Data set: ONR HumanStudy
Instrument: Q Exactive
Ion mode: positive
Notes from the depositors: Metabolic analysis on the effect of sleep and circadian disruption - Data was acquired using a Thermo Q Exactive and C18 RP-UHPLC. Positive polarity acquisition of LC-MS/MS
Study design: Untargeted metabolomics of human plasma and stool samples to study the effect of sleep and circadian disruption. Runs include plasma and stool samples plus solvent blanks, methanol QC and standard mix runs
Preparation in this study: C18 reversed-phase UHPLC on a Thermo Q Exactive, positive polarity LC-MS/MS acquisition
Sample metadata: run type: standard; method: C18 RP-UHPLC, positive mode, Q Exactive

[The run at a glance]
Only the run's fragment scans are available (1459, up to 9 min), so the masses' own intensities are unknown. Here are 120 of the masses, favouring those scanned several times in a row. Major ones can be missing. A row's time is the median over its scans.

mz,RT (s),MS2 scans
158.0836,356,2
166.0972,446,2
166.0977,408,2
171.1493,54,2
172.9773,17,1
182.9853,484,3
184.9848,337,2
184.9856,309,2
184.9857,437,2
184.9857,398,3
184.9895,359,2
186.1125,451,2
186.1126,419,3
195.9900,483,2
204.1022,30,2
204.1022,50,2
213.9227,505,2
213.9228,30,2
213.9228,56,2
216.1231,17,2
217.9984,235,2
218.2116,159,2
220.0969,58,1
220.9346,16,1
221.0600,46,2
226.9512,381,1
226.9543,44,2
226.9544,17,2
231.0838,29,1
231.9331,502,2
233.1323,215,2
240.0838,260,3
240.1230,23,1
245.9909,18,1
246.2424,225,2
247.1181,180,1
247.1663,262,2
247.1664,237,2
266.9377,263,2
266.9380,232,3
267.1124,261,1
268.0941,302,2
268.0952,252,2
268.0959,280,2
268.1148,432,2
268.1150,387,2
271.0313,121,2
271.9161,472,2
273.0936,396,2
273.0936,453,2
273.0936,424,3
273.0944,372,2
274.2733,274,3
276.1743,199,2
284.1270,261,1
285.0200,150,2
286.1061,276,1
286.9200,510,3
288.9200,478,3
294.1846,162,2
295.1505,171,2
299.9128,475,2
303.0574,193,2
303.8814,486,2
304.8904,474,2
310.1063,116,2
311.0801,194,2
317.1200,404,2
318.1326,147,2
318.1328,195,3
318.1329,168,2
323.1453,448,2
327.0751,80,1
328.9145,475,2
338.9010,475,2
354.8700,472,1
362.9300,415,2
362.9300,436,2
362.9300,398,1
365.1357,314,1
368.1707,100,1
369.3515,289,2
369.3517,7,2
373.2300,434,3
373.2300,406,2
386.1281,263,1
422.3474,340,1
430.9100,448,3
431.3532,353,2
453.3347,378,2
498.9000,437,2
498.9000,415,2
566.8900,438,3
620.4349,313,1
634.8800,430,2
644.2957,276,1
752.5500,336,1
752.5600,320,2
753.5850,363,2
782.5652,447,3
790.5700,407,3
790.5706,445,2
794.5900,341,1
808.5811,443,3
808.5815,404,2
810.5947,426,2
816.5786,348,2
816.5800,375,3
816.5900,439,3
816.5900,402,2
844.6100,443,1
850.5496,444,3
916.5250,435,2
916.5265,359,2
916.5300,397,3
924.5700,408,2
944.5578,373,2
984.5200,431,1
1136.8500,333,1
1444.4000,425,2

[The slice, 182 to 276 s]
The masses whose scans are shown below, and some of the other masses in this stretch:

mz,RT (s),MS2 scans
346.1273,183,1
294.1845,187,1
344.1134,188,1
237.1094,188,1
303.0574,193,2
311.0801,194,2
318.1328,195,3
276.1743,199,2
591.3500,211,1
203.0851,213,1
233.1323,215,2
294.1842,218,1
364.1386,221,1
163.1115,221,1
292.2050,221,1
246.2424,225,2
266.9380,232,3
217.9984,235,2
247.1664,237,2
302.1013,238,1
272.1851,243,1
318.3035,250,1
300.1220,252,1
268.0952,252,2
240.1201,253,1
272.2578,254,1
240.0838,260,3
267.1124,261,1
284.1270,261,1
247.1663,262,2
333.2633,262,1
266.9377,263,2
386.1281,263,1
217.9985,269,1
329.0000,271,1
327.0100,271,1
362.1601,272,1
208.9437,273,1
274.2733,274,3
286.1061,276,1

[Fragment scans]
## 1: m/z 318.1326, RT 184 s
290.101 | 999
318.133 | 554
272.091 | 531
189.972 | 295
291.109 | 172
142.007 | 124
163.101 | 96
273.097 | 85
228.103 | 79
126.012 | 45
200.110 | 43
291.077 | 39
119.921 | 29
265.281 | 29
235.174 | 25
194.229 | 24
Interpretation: C17H20NO5+; most likely C17H19NO5 as [M+H]+. No structure assigned.
Annotated peaks:
228.103 C14H14NO2+
272.091 C15H14NO4+
290.101 C15H16NO5+
318.133 C17H20NO5+ precursor

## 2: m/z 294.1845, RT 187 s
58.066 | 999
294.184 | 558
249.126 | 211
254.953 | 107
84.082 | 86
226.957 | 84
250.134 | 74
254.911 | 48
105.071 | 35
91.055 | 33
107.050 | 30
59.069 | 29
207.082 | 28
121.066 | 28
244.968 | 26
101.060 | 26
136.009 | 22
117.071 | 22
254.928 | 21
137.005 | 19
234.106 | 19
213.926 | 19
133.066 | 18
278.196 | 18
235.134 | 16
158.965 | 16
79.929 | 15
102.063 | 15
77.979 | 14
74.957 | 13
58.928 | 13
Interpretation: C20H24NO+; most likely C20H23NO as [M+H]+. No structure assigned. Likely class: Dibenzocycloheptenes.
Annotated peaks:
58.066 C3H8N+
84.082 C5H10N+
249.126 C18H17O+
294.184 C20H24NO+ precursor

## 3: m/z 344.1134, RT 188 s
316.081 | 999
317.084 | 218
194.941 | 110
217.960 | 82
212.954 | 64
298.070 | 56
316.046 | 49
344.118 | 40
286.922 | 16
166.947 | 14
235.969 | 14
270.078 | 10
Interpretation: Precursor loses C2H4 to 316.081. Candidate ion formulas, none certain: C18H18NO6+ 0.43.

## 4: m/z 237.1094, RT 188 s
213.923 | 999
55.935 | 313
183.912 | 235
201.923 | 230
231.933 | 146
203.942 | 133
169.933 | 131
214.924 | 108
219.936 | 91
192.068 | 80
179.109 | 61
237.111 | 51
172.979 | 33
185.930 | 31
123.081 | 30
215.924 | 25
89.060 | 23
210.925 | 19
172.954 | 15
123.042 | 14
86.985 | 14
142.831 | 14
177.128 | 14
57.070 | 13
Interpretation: Reads as inorganic or metal-containing ion.

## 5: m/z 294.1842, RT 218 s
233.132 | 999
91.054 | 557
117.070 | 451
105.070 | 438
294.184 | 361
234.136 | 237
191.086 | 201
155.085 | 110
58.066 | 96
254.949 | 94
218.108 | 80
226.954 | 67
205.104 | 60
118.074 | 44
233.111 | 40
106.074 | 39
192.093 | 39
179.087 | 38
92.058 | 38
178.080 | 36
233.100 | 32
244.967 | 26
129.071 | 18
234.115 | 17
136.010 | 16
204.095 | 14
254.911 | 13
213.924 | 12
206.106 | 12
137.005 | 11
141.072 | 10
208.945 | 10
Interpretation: Ion formula C20H24NO+; adduct and structure open. Likely class: Dibenzocycloheptenes.
Annotated peaks:
58.066 C3H8N+
91.054 C7H7+
105.070 C8H9+
117.070 C9H9+
155.085 C12H11+
191.086 C15H11+
233.132 C18H17+
294.184 C20H24NO+ precursor

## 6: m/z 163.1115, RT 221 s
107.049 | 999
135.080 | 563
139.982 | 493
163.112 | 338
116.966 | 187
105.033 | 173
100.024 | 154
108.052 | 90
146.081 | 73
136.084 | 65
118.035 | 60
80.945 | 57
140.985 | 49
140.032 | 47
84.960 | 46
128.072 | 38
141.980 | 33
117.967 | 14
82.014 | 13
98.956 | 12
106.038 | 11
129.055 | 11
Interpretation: Ion formula C11H15O+; adduct and structure open.
Annotated peaks:
105.033 C7H5O+
107.049 C7H7O+
135.080 C9H11O+
163.112 C11H15O+ precursor

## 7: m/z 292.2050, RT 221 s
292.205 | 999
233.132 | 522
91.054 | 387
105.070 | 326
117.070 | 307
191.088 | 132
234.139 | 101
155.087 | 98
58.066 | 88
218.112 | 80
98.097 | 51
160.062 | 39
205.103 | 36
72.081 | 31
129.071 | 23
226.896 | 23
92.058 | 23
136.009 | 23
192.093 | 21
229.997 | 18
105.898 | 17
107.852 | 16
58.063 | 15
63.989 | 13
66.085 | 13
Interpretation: C21H26N+; most likely C21H25N as [M+H]+. No structure assigned. Likely class: Dibenzocycloheptenes.
Annotated peaks:
58.066 C3H8N+
72.081 C4H10N+
91.054 C7H7+
98.097 C6H12N+
105.070 C8H9+
117.070 C9H9+
129.071 C10H9+
205.103 C16H13+
233.132 C18H17+
292.205 C21H26N+ precursor
Ranked candidates:
44% CCN(C)CCC=C1c2ccccc2CCc2ccccc21 as [M+H]+
17% CC(C)NCCC=C1c2ccccc2CCc2ccccc21 as [M+H]+
6% C[N+](C)(C)CCC=C1c2ccccc2CCc2ccccc21 as [M]+
33% other

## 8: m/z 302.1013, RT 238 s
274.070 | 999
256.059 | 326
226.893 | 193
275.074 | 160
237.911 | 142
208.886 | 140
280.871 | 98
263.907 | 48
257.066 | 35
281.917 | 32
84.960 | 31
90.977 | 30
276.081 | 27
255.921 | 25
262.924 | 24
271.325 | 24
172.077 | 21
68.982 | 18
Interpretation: C16H16NO5+; most likely C16H15NO5 as [M+H]+. No structure assigned.
Annotated peaks:
256.059 C14H10NO4+
274.070 C14H12NO5+
Ranked candidates for C16H15NO5 [M+H]+:
13% CCOC(=O)c1cn2c3c(cc(OC)cc3c1=O)C(=O)CC2
12% CCOC(=O)c1cn2c(cc1=O)-c1cc(O)c(O)cc1CC2
75% other

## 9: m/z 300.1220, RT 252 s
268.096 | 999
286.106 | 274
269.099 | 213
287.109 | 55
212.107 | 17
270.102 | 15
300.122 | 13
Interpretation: C17H18NO4+; most likely C17H17NO4 as [M+H]+. No structure assigned. Likely class: Coumarins and derivatives.
Annotated peaks:
268.096 C16H14NO3+
286.106 C16H16NO4+
300.122 C17H18NO4+ precursor
Ranked candidates for C17H17NO4 [M+H]+:
20% COC(=O)c1cc2cc3c4c(c2oc1=O)CCCN4CCC3 (in silico)
80% other

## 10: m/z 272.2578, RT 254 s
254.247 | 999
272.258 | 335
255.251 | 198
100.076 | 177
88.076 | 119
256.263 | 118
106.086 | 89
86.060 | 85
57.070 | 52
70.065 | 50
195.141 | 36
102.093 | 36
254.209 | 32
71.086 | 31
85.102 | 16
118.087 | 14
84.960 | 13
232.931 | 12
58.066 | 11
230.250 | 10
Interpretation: C16H34NO2+; most likely C16H33NO2 as [M+H]+. No structure assigned.
Annotated peaks:
57.070 C4H9+
70.065 C4H8N+
86.060 C4H8NO+
88.076 C4H10NO+
100.076 C5H10NO+
106.086 C4H12NO2+
254.247 C16H32NO+
272.258 C16H34NO2+ precursor
Ranked candidates for C16H33NO2 [M+H]+:
11% CCCCCCCCCCCCN1CCOC(O)C1 (in silico)
89% other

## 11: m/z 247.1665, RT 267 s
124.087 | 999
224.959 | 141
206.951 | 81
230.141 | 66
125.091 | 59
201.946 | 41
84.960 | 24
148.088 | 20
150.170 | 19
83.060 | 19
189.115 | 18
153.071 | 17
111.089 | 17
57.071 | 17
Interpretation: Ion formula probably C12H19N6+. This scan alone may not settle the call.
Annotated peaks:
124.087 C6H10N3+
230.141 C12H16N5+

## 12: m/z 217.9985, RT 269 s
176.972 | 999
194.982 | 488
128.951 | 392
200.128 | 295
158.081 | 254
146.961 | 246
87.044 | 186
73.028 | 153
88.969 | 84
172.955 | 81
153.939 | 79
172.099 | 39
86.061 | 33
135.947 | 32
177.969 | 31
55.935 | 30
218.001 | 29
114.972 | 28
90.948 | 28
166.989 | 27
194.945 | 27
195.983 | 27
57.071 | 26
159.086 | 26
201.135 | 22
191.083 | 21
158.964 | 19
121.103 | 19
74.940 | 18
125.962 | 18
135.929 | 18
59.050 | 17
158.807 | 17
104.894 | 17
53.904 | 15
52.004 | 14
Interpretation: Reads as inorganic or metal-containing ion.

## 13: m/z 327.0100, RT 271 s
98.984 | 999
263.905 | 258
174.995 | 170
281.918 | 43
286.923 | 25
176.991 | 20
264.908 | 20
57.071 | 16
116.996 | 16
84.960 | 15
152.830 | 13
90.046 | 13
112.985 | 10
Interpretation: Ion formula probably C9H19Cl3O4P+. Likely class: Organic phosphoric acids and derivatives.

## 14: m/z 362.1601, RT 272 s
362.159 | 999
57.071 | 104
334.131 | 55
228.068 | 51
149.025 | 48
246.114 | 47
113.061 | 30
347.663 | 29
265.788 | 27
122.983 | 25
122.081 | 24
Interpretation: Precursor loses C2H4 to 334.131.

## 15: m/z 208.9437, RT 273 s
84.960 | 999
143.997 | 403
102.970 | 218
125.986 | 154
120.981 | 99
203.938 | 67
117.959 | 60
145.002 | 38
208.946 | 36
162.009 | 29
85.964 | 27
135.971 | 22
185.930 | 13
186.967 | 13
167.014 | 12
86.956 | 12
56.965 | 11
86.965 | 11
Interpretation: Reads as inorganic or metal-containing ion.

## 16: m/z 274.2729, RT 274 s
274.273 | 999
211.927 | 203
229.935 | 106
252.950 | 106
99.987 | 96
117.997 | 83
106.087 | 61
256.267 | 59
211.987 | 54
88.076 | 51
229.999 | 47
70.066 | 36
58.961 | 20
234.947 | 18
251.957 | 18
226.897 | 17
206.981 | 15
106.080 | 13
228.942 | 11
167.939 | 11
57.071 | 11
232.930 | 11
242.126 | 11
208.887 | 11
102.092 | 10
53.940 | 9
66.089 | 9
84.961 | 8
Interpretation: Ion formula C16H36NO2+; adduct and structure open.

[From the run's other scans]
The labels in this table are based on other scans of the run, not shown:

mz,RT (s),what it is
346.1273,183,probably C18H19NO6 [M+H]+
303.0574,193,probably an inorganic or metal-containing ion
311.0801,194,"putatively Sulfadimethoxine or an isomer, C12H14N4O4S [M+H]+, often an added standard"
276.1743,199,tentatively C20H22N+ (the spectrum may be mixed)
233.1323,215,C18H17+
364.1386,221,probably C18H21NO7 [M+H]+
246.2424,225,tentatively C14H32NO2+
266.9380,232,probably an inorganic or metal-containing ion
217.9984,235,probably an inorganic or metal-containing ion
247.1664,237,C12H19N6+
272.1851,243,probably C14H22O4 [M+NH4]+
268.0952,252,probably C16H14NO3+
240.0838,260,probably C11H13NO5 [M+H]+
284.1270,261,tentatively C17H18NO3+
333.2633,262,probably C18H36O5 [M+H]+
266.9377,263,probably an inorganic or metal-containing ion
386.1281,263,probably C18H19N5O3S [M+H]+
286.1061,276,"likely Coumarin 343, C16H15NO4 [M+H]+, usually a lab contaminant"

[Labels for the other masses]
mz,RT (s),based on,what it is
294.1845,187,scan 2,probably C20H23NO [M+H]+
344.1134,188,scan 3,no label
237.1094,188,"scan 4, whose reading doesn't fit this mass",no label
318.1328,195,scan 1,probably C17H19NO5 [M+H]+
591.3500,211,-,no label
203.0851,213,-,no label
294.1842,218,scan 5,C20H24NO+
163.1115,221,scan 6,C11H15O+
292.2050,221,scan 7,probably C21H25N [M+H]+
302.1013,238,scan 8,probably C16H15NO5 [M+H]+
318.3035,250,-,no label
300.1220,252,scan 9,probably C17H17NO4 [M+H]+
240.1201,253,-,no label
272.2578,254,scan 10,probably C16H33NO2 [M+H]+
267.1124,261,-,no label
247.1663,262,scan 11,tentatively C12H19N6+
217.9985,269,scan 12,probably an inorganic or metal-containing ion
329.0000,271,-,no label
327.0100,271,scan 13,tentatively C9H19Cl3O4P+
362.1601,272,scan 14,no label
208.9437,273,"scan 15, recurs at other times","probably an inorganic or metal-containing ion (perhaps background, or a peak's tail)"
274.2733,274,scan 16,probably C16H36NO2+